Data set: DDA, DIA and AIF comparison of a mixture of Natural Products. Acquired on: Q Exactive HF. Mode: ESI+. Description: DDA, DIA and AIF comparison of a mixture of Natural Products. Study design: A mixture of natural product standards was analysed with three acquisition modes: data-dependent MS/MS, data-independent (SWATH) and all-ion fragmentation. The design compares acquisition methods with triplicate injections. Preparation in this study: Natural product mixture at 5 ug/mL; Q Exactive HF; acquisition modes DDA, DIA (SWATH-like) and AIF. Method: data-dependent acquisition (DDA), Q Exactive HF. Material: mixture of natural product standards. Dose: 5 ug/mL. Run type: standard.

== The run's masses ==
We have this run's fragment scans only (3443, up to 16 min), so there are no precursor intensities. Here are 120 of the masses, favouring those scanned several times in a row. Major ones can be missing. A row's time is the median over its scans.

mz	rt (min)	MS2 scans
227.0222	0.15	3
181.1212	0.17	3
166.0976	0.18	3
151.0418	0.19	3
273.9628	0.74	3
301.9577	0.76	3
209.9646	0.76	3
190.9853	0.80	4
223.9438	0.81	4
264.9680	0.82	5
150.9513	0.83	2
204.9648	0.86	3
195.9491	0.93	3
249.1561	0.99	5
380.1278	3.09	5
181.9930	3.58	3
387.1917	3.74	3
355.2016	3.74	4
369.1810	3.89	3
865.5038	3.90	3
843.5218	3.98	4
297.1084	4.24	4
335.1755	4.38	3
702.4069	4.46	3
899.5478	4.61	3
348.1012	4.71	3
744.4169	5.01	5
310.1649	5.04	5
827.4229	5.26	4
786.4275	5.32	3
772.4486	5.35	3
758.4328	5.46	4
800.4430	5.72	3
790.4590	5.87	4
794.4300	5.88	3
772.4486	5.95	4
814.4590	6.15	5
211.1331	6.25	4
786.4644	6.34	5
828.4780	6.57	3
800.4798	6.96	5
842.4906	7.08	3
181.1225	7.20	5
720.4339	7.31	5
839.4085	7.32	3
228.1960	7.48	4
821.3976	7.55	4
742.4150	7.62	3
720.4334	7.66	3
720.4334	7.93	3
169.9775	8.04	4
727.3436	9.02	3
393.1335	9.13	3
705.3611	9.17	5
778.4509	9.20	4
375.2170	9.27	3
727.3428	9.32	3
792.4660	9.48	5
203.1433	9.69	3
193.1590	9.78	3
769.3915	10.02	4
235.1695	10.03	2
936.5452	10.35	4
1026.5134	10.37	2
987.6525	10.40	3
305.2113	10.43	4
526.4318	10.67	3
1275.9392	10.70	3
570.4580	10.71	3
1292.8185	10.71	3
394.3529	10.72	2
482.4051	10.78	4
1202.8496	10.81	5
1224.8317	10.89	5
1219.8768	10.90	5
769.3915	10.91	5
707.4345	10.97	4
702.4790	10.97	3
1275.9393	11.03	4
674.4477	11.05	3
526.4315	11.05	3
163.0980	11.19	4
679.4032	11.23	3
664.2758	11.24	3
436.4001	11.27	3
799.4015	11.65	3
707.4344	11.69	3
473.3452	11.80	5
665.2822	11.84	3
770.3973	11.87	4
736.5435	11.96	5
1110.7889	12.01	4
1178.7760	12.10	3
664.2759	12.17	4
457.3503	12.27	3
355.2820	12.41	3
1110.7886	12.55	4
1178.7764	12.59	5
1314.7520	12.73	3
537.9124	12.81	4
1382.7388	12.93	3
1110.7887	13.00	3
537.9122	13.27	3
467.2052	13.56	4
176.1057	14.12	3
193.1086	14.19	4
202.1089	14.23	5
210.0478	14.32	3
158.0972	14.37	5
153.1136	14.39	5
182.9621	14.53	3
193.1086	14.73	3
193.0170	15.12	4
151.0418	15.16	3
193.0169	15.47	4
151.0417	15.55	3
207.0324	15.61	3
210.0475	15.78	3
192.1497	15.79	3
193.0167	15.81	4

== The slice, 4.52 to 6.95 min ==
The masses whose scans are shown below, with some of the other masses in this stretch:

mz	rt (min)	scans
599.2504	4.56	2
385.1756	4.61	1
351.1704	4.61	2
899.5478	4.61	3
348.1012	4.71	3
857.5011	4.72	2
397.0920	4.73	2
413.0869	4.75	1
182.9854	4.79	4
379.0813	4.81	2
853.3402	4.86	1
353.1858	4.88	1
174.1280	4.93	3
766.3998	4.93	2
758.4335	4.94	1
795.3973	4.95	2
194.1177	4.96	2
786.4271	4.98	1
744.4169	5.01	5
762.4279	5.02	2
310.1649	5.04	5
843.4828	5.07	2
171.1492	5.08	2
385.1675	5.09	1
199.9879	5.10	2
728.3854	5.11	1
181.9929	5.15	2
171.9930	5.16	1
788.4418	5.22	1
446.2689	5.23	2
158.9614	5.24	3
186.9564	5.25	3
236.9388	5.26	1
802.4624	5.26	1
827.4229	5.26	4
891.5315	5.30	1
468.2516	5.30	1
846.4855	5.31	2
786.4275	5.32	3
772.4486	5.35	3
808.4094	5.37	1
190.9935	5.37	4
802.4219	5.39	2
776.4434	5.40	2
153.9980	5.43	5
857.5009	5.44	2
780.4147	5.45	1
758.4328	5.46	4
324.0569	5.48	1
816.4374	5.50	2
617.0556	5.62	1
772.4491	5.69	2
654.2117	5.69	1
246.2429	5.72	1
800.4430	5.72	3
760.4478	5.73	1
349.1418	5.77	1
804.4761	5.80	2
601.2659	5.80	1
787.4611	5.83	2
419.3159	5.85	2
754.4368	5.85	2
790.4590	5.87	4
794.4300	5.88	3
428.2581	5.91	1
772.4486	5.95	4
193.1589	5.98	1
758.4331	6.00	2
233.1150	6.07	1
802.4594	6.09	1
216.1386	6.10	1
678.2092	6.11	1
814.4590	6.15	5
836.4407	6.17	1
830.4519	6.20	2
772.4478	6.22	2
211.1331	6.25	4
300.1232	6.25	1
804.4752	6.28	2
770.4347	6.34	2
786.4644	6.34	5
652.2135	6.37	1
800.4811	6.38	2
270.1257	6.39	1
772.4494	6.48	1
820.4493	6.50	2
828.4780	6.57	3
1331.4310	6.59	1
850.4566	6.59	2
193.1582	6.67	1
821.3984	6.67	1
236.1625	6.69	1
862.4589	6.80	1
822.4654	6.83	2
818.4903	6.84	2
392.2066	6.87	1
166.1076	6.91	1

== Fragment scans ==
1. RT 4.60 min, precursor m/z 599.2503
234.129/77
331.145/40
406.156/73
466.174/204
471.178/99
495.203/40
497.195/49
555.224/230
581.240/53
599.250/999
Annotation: Candidate ion formulas, none certain: C30H41ClN2NaO7+, score 0.34. Precursor loses H2O to 581.240.

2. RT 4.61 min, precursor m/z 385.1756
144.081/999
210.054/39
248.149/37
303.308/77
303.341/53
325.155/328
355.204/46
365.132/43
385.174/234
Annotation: Ion C21H25N2O5+, likely [M+H]+ of C21H24N2O5; structure open.
Peaks:
- 385.174 precursor
- 325.155 C19H21N2O3+ (C2H4O2 lost)
- 144.081 C10H10N+

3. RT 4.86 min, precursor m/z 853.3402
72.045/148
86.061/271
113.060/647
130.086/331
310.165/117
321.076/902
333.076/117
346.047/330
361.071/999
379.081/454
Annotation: Fragments with one fitting formula: 130.086 C6H12NO2+, 113.060 C6H9O2+, 86.061 C4H8NO+, 72.045 C3H6NO+.

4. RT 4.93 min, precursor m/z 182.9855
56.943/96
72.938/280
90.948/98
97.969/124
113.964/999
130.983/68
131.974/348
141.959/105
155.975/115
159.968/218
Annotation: Reads as inorganic or metal-containing ion.

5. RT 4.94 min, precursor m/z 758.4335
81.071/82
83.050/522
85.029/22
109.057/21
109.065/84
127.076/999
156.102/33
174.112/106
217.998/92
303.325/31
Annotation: Ion C38H64NO14+, likely [M+H]+ of C38H63NO14; structure open.
Chance of each structure for C38H63NO14 [M+H]+:
- Leucomycin A7, CCC(=O)OC1C(C)OC(OC2C(C)OC(OC3C(CC=O)CC(C)C(O)C=CC=CCC(C)OC(=O)CC(O)C3OC)C(O)C2N(C)C)CC1(C)O (0.16)
- CCC(=O)OC1C=CC=CCC(C)OC(=O)CC(O)C(OC)C(OC2OC(C)C(OC3CC(C)(O)C(O)C(C)O3)C(N(C)C)C2O)C(CC=O)CC1C (0.03)
- not listed (0.81)
Peaks:
- 174.112 C8H16NO3+
- 127.076 C7H11O2+
- 109.065 C7H9O+
- 83.050 C5H7O+
- 81.071 C6H9+

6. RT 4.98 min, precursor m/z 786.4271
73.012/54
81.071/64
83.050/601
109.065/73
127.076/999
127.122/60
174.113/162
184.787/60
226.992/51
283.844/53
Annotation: [M+H]+ of C39H63NO15; a weak lead is Leucomycin A8, COC1C(OC(C)=O)CC(=O)OC(C)CC=CC=CC(O)C(C)CC(CC=O)C1OC1OC(C)C(OC2CC(C)(O)C(OC(C)=O)C(C)O2)C(N(C)C)C1O or something close to it.
Chance of each structure for C39H63NO15 [M+H]+:
- Leucomycin A8, COC1C(OC(C)=O)CC(=O)OC(C)CC=CC=CC(O)C(C)CC(CC=O)C1OC1OC(C)C(OC2CC(C)(O)C(OC(C)=O)C(C)O2)C(N(C)C)C1O (0.09)
- COC1C(OC(C)=O)CC(=O)OC(C)CC=CC=CC(O)C(C)CC(CC=O)C1OC1OC(C)C(OC2CC(C)(OC(C)=O)C(O)C(C)O2)C(N(C)C)C1O (0.05)
- COC1C(OC(C)=O)CC(=O)OC(C)CC=CC=CC(OC(C)=O)C(C)CC(CC=O)C1OC1OC(C)C(OC2CC(C)(O)C(O)C(C)O2)C(N(C)C)C1O (0.03)
- COC1C(O)CC(=O)OC(C)CC=CC=CC(OC(C)=O)C(C)CC(CC=O)C1OC1OC(C)C(OC2CC(C)(O)C(OC(C)=O)C(C)O2)C(N(C)C)C1O (0.03)
- not listed (0.80)
Peaks:
- 174.113 C8H16NO3+
- 127.076 C7H11O2+
- 109.065 C7H9O+
- 83.050 C5H7O+
- 81.071 C6H9+

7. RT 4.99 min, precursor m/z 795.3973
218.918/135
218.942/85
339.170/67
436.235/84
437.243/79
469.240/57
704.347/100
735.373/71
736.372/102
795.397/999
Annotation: Best ion formula, uncertain: C45H55N4O9+.
Chance of each structure for C45H54N4O9 [M+H]+:
- CCC1=CC2CC(C(=O)OC)(c3cc4c(cc3OC)N(C)C3C(O)(C(=O)OC)C(OC(C)=O)C5(CC)C=CCN6CCC43C65)c3[nH]c4ccccc4c3C[N+]([O-])(C1)C2 (0.17)
- CCC12C=CCN3CCC4(c5cc(C6(C(=O)OC)CC7CC(C)CN(CCc8c6[nH]c6ccccc86)C7)c(OC)cc5N(C=O)C4C(O)(C(=O)OC)C1OC(C)=O)C32 (0.07)
- CCC1=CC2CN(C1)CC1=C([NH+]([O-])c3ccccc31)C(C(=O)OC)(c1cc3c(cc1OC)N(C)C1C(O)(C(=O)OC)C(OC(C)=O)C4(CC)C=CCN5CCC31C54)C2 (0.04)
- CCC1=CCN2CCC34c5cc(C6(C(=O)OC)CC7CC(C(C)=O)CN(Cc8c6[nH]c6ccccc86)C7)c(OC)cc5N(C)C3C(O)(C(=O)OC)C(OC(C)=O)C1C24 (0.04)
- not listed (0.68)
Peaks:
- 795.397 precursor
- 736.372 C44H52N2O8+•
- 704.347 C43H48N2O7+•
- 469.240 C32H29N4+
- 437.243 C26H33N2O4+
- 436.235 C23H34NO7+
- 339.170 C20H23N2O3+

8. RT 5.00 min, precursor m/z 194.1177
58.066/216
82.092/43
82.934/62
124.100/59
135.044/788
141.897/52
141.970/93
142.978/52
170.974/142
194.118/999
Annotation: Best ion formula, uncertain: C11H16NO2+. This spectrum alone may not be enough to confirm it.
Chance of each structure for C11H15NO2 [M+H]+:
- Butyl 4-aminobenzoate, CCCCOC(=O)c1ccc(N)cc1 (0.19)
- not listed (0.81)
Peaks:
- 194.118 precursor
- 135.044 C8H7O2+ (C3H9N lost)
- 58.066 C3H8N+

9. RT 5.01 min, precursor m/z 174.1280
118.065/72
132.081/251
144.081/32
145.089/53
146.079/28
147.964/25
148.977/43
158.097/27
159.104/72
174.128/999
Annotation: [M+H]+ of C12H15N, probably 2,2,4-Trimethyl-1,2-dihydroquinoline, CC1=CC(C)(C)Nc2ccccc21. Likely class: Quinolines and derivatives.
Chance of each structure for C12H15N [M+H]+:
- 2,2,4-Trimethyl-1,2-dihydroquinoline, CC1=CC(C)(C)Nc2ccccc21 (0.88)
- not listed (0.12)
Peaks:
- 174.128 precursor
- 159.104 C11H13N+•
- 158.097 C11H12N+ (CH4 lost)
- 145.089 C10H11N+•
- 144.081 C10H10N+ (C2H6 lost)
- 132.081 C9H10N+ (C3H6 lost)
- 118.065 C8H8N+ (C4H8 lost)

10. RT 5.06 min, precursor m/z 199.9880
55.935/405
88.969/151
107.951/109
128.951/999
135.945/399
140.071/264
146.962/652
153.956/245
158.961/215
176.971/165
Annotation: Reads as inorganic or metal-containing ion.

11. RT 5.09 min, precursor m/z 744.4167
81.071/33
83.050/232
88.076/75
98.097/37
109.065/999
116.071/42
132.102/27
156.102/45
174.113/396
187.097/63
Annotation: Tentatively Leucomycin A9, COC1C(O)CC(=O)OC(C)CC=CC=CC(O)C(C)CC(CC=O)C1OC1OC(C)C(OC2CC(C)(O)C(OC(C)=O)C(C)O2)C(N(C)C)C1O (C37H61NO14, [M+H]+). Likely class: Organooxygen compounds.
Chance of each structure for C37H61NO14 [M+H]+:
- Leucomycin A9, COC1C(O)CC(=O)OC(C)CC=CC=CC(O)C(C)CC(CC=O)C1OC1OC(C)C(OC2CC(C)(O)C(OC(C)=O)C(C)O2)C(N(C)C)C1O (0.69)
- COC1C(OC(C)=O)CC(=O)OC(C)CC=CC=CC(O)C(C)CC(CC=O)C1OC1OC(C)C(OC2CC(C)(O)C(O)C(C)O2)C(N(C)C)C1O (0.04)
- not listed (0.27)
Peaks:
- 187.097 C9H15O4+
- 174.113 C8H16NO3+
- 156.102 C8H14NO2+
- 116.071 C5H10NO2+
- 109.065 C7H9O+
- 88.076 C4H10NO+
- 83.050 C5H7O+

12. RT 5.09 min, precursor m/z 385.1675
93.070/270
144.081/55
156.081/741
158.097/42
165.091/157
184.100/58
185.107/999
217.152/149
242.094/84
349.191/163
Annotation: Best ion formula, uncertain: C22H26ClN2O2+.
Peaks:
- 349.191 C22H25N2O2+ (HCl lost)
- 185.107 C12H13N2+
- 165.091 C10H13O2+
- 158.097 C11H12N+
- 156.081 C11H10N+
- 144.081 C10H10N+
- 93.070 C7H9+

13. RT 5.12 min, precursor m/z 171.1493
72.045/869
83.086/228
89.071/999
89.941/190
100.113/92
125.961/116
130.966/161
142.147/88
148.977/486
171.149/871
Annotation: Ion C9H19N2O+, likely [M+H]+ of C9H18N2O; structure open.
Chance of each structure for C9H18N2O [M+H]+:
- 3-Cyclohexyl-1,1-dimethylurea, CN(C)C(=O)NC1CCCCC1 (0.49)
- not listed (0.51)
Peaks:
- 171.149 precursor
- 100.113 C6H14N+ (C3H5NO lost)
- 89.071 C3H9N2O+ (C6H10 lost)
- 83.086 C6H11+ (C3H8N2O lost)
- 72.045 C3H6NO+ (C6H13N lost)

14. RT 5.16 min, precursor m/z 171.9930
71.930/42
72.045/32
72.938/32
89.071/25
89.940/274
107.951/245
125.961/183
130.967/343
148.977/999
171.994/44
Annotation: Reads as inorganic or metal-containing ion.

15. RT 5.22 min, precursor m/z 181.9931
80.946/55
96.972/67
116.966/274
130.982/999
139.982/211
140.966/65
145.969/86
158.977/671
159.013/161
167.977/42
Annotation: Reads as inorganic or metal-containing ion.

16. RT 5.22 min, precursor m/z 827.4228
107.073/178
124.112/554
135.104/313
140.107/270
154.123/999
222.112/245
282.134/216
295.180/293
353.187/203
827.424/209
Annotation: Ion C46H59N4O10+, likely [M+H]+ of C46H58N4O10; structure open.
Chance of each structure for C46H58N4O10 [M+H]+:
- CCC1(O)CC2CN(CCc3c([nH]c4ccccc34)C(C(=O)OC)(c3cc4c(cc3OC)N(C)C3C(O)(C(=O)OC)C(OC(C)=O)C5(CC)C=CC[N+]6([O-])CCC43C56)C2)C1 (0.10)
- CCC1(O)CC2CC(C(=O)OC)(c3cc4c(cc3OC)N(C)C3C(O)(C(=O)OC)C(OC(C)=O)C5(CC)C=CCN6CCC43C65)c3[nH]c4ccccc4c3CC[N+]([O-])(C2)C1 (0.07)
- CCC1(O)CC2CN(CCc3c([nH]c4ccccc34)C(C(=O)OC)(c3cc4c(cc3OC)N(C)C3C(O)(C(=O)OC)C(OC(=O)CO)C5(CC)C=CCN6CCC43C65)C2)C1 (0.07)
- not listed (0.76)
Peaks:
- 827.424 precursor
- 353.187 C21H25N2O3+
- 295.180 C19H23N2O+
- 282.134 C14H20NO5+
- 222.112 C12H16NO3+
- 154.123 C9H16NO+
- 140.107 C8H14NO+
- 135.104 C9H13N+•
- 124.112 C8H14N+
- 107.073 C7H9N+•

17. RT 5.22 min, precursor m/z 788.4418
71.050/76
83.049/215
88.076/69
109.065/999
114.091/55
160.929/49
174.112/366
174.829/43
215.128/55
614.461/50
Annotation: [M+H]+ of C39H65NO15; a weak lead is CCCC(=O)OC1C(C)OC(OC2C(C)OC(OC3C(CC=O)CC(C)C(O)C=CCC(C)OC(=O)CC(OC(C)=O)C3OC)C(O)C2N(C)C)CC1(C)O or something close to it.
Peaks:
- 215.128 C11H19O4+
- 174.112 C8H16NO3+
- 114.091 C6H12NO+
- 109.065 C7H9O+
- 88.076 C4H10NO+
- 83.049 C5H7O+
- 71.050 C4H7O+

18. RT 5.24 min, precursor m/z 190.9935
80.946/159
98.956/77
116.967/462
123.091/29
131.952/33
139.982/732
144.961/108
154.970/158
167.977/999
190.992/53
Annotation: Reads as inorganic or metal-containing ion.

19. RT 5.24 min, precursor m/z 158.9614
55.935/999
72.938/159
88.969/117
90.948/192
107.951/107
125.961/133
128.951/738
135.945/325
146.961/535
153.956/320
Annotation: Reads as salt cluster ion.

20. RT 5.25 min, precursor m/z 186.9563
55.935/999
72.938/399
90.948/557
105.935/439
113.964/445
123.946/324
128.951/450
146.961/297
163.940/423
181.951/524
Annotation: Reads as inorganic or metal-containing ion.

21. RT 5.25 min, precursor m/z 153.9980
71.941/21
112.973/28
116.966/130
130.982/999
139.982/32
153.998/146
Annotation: Reads as inorganic or metal-containing ion.

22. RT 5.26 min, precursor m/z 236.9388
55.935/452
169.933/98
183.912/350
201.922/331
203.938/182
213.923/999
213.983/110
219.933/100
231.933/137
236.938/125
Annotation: Reads as inorganic or metal-containing ion.

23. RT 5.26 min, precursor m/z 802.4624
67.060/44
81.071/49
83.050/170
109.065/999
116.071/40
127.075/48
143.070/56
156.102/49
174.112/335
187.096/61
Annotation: [M+H]+ of C40H67NO15; a weak lead is COC1C(OC(C)=O)CC(=O)OC(C)CC=CC(O)C(C)CC(CC=O)C1OC1OC(C)C(OC2CC(C)(O)C(OC(=O)CC(C)C)C(C)O2)C(N(C)C)C1O or something close to it. Likely class: Carboxylic acids and derivatives.
Chance of each structure for C40H67NO15 [M+H]+:
- COC1C(OC(C)=O)CC(=O)OC(C)CC=CC(O)C(C)CC(CC=O)C1OC1OC(C)C(OC2CC(C)(O)C(OC(=O)CC(C)C)C(C)O2)C(N(C)C)C1O (0.14)
- CCC(=O)OC1CC(=O)OC(C)CC=CC=CC(O)C(C)CC(CCO)C(OC2OC(C)C(OC3CC(C)(O)C(OC(C)=O)C(C)O3)C(N(C)C)C2O)C1OC (in silico) (0.11)
- not listed (0.75)
Peaks:
- 187.096 C9H15O4+
- 174.112 C8H16NO3+
- 156.102 C8H14NO2+
- 143.070 C7H11O3+
- 127.075 C7H11O2+
- 116.071 C5H10NO2+
- 109.065 C7H9O+
- 83.050 C5H7O+
- 81.071 C6H9+

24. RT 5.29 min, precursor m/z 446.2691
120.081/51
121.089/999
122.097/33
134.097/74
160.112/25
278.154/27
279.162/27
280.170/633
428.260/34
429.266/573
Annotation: [M+H]+ of C29H35NO3; a weak lead is CN(C)c1ccc(C2CC3(C)C(CCC3(O)C#CCO)C3CCC4=CC(=O)CCC4=C23)cc1 or something close to it.
Chance of each structure for C29H35NO3 [M+H]+:
- CN(C)c1ccc(C2CC3(C)C(CCC3(O)C#CCO)C3CCC4=CC(=O)CCC4=C23)cc1 (0.16)
- CC#CC1(O)CCC2C3CCC4=CC(=O)CCC4=C3C(c3ccc([N+](C)(C)[O-])cc3)CC21C (0.13)
- CC#CC1(O)CCC2C3CCC4=CC(=O)CCC4=C3C(c3ccc(N(C)C)cc3)OCC21C (0.05)
- CC#CC1(O)OCCC2C3CCC4=CC(=O)CCC4=C3C(c3ccc(N(C)C)cc3)CC21C (0.03)
- CN(C)c1ccc(C2CC3(C)C(CCC34CCC(=O)O4)C3CCC4=CC(=O)CCC4=C23)cc1 (0.03)
- not listed (0.60)
Peaks:
- 429.266 C29H35NO2+•
- 280.170 C19H22NO+
- 134.097 C9H12N+
- 121.089 C8H11N+•
- 120.081 C8H10N+

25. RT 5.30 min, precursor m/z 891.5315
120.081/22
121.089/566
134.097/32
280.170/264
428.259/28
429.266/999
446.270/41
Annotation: Best ion formula, uncertain: C58H71N2O6+. This ion alone may not settle the call.
Peaks:
- 446.270 C29H36NO3+
- 429.266 C29H35NO2+•
- 280.170 C19H22NO+
- 121.089 C8H11N+•

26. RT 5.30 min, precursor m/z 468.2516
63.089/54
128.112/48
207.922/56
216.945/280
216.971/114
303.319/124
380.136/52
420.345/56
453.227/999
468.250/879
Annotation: Appears at about the same time as scan 24, and the two masses fit one molecule, C29H35NO3, as [M+H]+ there and [M+Na]+ here. That would make the ion C29H35NNaO3+.
Peaks:
- 468.250 precursor
- 453.227 C28H32NNaO3+•

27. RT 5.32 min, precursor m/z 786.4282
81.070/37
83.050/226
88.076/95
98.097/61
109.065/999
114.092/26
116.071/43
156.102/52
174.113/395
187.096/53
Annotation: Ion C39H64NO15+, likely [M+H]+ of C39H63NO15; structure open. Likely class: Carboxylic acids and derivatives.
Peaks:
- 187.096 C9H15O4+
- 174.113 C8H16NO3+
- 156.102 C8H14NO2+
- 116.071 C5H10NO2+
- 109.065 C7H9O+
- 98.097 C6H12N+
- 88.076 C4H10NO+
- 83.050 C5H7O+

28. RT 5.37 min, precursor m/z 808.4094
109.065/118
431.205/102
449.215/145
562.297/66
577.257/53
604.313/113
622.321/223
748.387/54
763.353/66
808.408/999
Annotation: Elutes with scan 27, and together they fit one molecule, C39H63NO15, as [M+H]+ there and [M+Na]+ here. [M+Na]+ of C39H63NO15; a weak lead is Leucomycin A8, COC1C(OC(C)=O)CC(=O)OC(C)CC=CC=CC(O)C(C)CC(CC=O)C1OC1OC(C)C(OC2CC(C)(O)C(OC(C)=O)C(C)O2)C(N(C)C)C1O or something close to it. Likely class: Carboxylic acids and derivatives.
Chance of each structure for C39H63NO15 [M+Na]+:
- Leucomycin A8, COC1C(OC(C)=O)CC(=O)OC(C)CC=CC=CC(O)C(C)CC(CC=O)C1OC1OC(C)C(OC2CC(C)(O)C(OC(C)=O)C(C)O2)C(N(C)C)C1O (0.25)
- COC1C(O)CC(=O)OC(C)CC=CC=CC(OC(C)=O)C(C)CC(CC=O)C1OC1OC(C)C(OC2CC(C)(O)C(OC(C)=O)C(C)O2)C(N(C)C)C1O (0.15)
- COC1C(OC(C)=O)CC(=O)OC(C)CC=CC=CC(O)C(C)CC(CC=O)C1OC1OC(C)C(OC2CC(C)(OC(C)=O)C(O)C(C)O2)C(N(C)C)C1O (0.12)
- not listed (0.48)
Peaks:
- 808.408 precursor
- 763.353 C37H56NaO15+ (C2H7N lost)
- 748.387 C37H59NNaO13+ (C2H4O2 lost)
- 622.321 C30H49NNaO11+
- 604.313 C32H46NO10+
- 449.215 C22H34NaO8+
- 431.205 C22H32NaO7+
- 109.065 C7H9O+

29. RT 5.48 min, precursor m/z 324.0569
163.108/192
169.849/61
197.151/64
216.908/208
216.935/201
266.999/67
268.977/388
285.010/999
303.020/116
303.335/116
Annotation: Reads as siloxane background ion.

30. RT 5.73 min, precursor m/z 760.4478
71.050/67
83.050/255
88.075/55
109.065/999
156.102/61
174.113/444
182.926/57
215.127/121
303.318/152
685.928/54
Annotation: [M+H]+ of C38H65NO14; a weak lead is COC1C(O)CC(=O)OC(C)CC=CC(O)C(C)CC(CC=O)C1OC1OC(C)C(OC2CC(C)(O)C(OC(=O)CC(C)C)C(C)O2)C(N(C)C)C1O or something close to it. Likely class: Organooxygen compounds.
Peaks:
- 215.127 C11H19O4+
- 174.113 C8H16NO3+
- 156.102 C8H14NO2+
- 109.065 C7H9O+
- 88.075 C4H10NO+
- 83.050 C5H7O+
- 71.050 C4H7O+

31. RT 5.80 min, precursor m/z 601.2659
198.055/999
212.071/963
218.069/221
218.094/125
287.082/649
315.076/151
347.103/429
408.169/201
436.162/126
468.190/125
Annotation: No confident match or formula.

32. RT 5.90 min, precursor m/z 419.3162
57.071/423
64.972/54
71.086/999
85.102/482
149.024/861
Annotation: Ion C26H43O4+, likely [M+H]+ of C26H42O4; structure open. Likely class: Benzene and substituted derivatives.
Peaks:
- 149.024 C8H5O3+
- 85.102 C6H13+
- 71.086 C5H11+
- 57.071 C4H9+

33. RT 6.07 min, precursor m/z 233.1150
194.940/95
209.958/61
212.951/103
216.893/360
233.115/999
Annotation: Composition C12H18NaO3+; not identified further. This ion alone may not settle the call.

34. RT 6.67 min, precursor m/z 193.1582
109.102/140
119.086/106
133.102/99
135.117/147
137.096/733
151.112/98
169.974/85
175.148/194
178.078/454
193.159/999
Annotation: Ion C13H21O+, likely [M+H]+ of C13H20O; structure open.
Chance of each structure for C13H20O [M+H]+:
- Ionone, CC(=O)C=CC1C(C)=CCCC1(C)C (0.14)
- 3,5,5-trimethyl-6-(2-methylprop-1-enyl)cyclohex-3-en-1-one, CC(C)=CC1C(=O)CC(C)=CC1(C)C (0.05)
- C=C1CC(C)(C)C=C(CC(C)C)C1=O (0.04)
- Cycloionone, CC1=CC=C2C(C)(C)CCCC2(C)O1 (0.04)
- not listed (0.73)
Peaks:
- 193.159 precursor
- 175.148 C13H19+ (H2O lost)
- 151.112 C10H15O+ (C3H6 lost)
- 137.096 C9H13O+ (C4H8 lost)
- 135.117 C10H15+ (C3H6O lost)
- 133.102 C10H13+ (C3H8O lost)
- 119.086 C9H11+ (C4H10O lost)
- 109.102 C8H13+ (C5H8O lost)

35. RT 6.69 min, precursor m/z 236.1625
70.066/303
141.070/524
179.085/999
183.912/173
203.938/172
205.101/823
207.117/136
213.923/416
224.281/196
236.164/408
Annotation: Fragments with one fitting formula: 70.066 C4H8N+. Commonly read as 70.066 (proline immonium), though other structures fit.

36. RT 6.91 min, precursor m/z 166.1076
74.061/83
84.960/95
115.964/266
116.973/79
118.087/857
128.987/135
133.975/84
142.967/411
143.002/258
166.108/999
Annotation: Composition C6H16NO4+; not identified further.

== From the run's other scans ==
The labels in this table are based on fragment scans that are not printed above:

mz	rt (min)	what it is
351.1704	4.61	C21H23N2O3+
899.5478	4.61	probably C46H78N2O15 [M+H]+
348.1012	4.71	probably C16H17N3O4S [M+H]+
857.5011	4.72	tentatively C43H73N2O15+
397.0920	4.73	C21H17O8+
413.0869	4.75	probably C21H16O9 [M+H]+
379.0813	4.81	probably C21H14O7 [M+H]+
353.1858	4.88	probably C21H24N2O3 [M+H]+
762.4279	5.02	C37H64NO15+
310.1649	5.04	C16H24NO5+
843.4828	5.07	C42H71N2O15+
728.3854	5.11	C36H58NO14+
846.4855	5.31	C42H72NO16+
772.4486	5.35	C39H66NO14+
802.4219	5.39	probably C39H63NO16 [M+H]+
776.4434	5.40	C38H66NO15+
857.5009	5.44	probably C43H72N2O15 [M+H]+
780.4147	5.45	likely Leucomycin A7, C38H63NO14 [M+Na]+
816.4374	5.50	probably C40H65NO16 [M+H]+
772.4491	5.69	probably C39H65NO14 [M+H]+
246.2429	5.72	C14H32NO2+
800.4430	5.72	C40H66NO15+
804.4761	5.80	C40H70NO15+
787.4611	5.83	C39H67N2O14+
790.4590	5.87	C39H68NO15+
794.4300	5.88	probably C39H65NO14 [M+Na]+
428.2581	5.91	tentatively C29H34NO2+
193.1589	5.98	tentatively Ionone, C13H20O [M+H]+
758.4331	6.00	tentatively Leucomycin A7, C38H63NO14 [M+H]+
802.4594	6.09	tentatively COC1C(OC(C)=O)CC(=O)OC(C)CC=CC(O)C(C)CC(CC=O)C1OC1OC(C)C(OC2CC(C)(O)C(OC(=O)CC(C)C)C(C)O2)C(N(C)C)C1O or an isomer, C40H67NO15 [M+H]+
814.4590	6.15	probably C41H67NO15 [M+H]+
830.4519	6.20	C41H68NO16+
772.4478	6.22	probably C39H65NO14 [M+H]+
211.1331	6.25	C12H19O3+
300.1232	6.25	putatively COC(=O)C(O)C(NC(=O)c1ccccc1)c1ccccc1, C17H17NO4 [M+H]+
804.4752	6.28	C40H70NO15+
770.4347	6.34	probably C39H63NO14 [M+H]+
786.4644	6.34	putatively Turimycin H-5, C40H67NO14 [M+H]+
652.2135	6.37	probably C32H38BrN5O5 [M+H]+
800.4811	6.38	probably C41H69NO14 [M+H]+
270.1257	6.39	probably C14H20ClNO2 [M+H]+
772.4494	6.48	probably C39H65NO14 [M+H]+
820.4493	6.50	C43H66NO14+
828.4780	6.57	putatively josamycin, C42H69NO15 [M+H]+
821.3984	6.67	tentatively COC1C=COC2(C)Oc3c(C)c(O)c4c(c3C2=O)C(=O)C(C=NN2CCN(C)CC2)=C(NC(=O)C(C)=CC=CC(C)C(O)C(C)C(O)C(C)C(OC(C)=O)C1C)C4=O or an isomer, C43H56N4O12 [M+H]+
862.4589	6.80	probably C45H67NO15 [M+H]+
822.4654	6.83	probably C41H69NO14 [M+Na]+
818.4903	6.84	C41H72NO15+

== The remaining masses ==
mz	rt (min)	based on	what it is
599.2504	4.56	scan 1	unassigned
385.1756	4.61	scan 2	probably C21H24N2O5 [M+H]+
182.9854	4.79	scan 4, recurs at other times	probably an inorganic or metal-containing ion (perhaps background, or a peak's tail)
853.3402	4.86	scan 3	unassigned
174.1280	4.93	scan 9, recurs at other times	likely 2,2,4-Trimethyl-1,2-dihydroquinoline, C12H15N [M+H]+, usually a lab contaminant (perhaps background, or a peak's tail)
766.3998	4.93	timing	probably [M+Na]+ of the molecule that gives 744.4169 (tentatively Leucomycin A9)
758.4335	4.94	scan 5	probably C38H63NO14 [M+H]+
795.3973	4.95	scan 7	tentatively C45H55N4O9+
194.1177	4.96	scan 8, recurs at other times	tentatively C11H16NO2+ (perhaps background, or a peak's tail)
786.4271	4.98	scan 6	tentatively Leucomycin A8 or an isomer, C39H63NO15 [M+H]+
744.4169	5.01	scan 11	tentatively Leucomycin A9, C37H61NO14 [M+H]+
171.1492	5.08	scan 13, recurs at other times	probably C9H18N2O [M+H]+ (perhaps background, or a peak's tail)
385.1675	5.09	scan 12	tentatively C22H26ClN2O2+
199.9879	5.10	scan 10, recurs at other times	probably an inorganic or metal-containing ion (perhaps background, or a peak's tail)
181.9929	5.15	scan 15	probably an inorganic or metal-containing ion
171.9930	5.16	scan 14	probably an inorganic or metal-containing ion
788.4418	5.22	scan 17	tentatively CCCC(=O)OC1C(C)OC(OC2C(C)OC(OC3C(CC=O)CC(C)C(O)C=CCC(C)OC(=O)CC(OC(C)=O)C3OC)C(O)C2N(C)C)CC1(C)O or an isomer, C39H65NO15 [M+H]+
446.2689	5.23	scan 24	tentatively CN(C)c1ccc(C2CC3(C)C(CCC3(O)C#CCO)C3CCC4=CC(=O)CCC4=C23)cc1 or an isomer, C29H35NO3 [M+H]+
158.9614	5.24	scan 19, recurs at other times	probably a salt cluster ion (perhaps background, or a peak's tail)
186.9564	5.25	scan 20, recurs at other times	probably an inorganic or metal-containing ion (perhaps background, or a peak's tail)
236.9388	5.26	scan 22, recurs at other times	probably an inorganic or metal-containing ion (perhaps background, or a peak's tail)
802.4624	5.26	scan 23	tentatively COC1C(OC(C)=O)CC(=O)OC(C)CC=CC(O)C(C)CC(CC=O)C1OC1OC(C)C(OC2CC(C)(O)C(OC(=O)CC(C)C)C(C)O2)C(N(C)C)C1O or an isomer, C40H67NO15 [M+H]+
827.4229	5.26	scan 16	probably C46H58N4O10 [M+H]+
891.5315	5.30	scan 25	tentatively C58H71N2O6+
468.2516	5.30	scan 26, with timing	probably [M+Na]+ of the molecule that gives 446.2689 (C29H35NO3)
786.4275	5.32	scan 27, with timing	probably [M+H]+ of the molecule that gives 808.4094 (tentatively Leucomycin A8 or an isomer)
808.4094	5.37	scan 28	tentatively Leucomycin A8 or an isomer, C39H63NO15 [M+Na]+
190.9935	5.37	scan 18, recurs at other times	probably an inorganic or metal-containing ion (perhaps background, or a peak's tail)
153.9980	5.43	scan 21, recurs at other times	probably an inorganic or metal-containing ion (perhaps background, or a peak's tail)
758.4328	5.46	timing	probably [M+H]+ of the molecule that gives 780.4147 (likely Leucomycin A7)
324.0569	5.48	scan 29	probably a siloxane background ion
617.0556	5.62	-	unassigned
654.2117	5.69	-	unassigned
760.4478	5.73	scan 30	tentatively COC1C(O)CC(=O)OC(C)CC=CC(O)C(C)CC(CC=O)C1OC1OC(C)C(OC2CC(C)(O)C(OC(=O)CC(C)C)C(C)O2)C(N(C)C)C1O or an isomer, C38H65NO14 [M+H]+
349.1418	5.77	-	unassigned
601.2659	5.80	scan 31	unassigned
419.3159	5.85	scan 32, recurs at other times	probably C26H42O4 [M+H]+ (perhaps background, or a peak's tail)
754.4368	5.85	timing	probably [M+H-H2O]+ of the molecule that gives 794.4300 (C39H65NO14)
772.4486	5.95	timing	probably [M+H]+ of the molecule that gives 794.4300 (C39H65NO14)
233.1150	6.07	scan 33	probably C12H18NaO3+
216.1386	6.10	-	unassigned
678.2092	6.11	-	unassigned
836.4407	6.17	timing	probably [M+Na]+ of the molecule that gives 814.4590 (C41H67NO15)
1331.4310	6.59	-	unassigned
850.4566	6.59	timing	probably [M+Na]+ of the molecule that gives 828.4780 (putatively josamycin)
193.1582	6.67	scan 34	probably C13H20O [M+H]+
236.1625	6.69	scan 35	unassigned
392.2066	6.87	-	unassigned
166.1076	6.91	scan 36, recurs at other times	probably C6H16NO4+ (perhaps background, or a peak's tail)

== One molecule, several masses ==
- At 5.01 min, 2 masses probably come from one molecule, tentatively Leucomycin A9 (C37H61NO14): 744.4169 [M+H]+ and 766.3998 [M+Na]+.
- At 5.23 min, 2 masses probably come from one molecule, tentatively CN(C)c1ccc(C2CC3(C)C(CCC3(O)C#CCO)C3CCC4=CC(=O)CCC4=C23)cc1 or an isomer (C29H35NO3): 446.2689 [M+H]+ and 468.2516 [M+Na]+.
- At 5.37 min, 2 masses probably come from one molecule, tentatively Leucomycin A8 or an isomer (C39H63NO15): 808.4094 [M+Na]+ and 786.4275 [M+H]+.
- At 5.45 min, 2 masses probably come from one molecule, likely Leucomycin A7 (C38H63NO14): 780.4147 [M+Na]+ and 758.4328 [M+H]+.
- At 5.88 min, 3 masses probably come from one molecule, C39H65NO14: 794.4300 [M+Na]+, 772.4486 [M+H]+ and 754.4368 [M+H-H2O]+.
- At 6.15 min, 2 masses probably come from one molecule, C41H67NO15: 814.4590 [M+H]+ and 836.4407 [M+Na]+.
- At 6.57 min, 2 masses probably come from one molecule, putatively josamycin (C42H69NO15): 828.4780 [M+H]+ and 850.4566 [M+Na]+.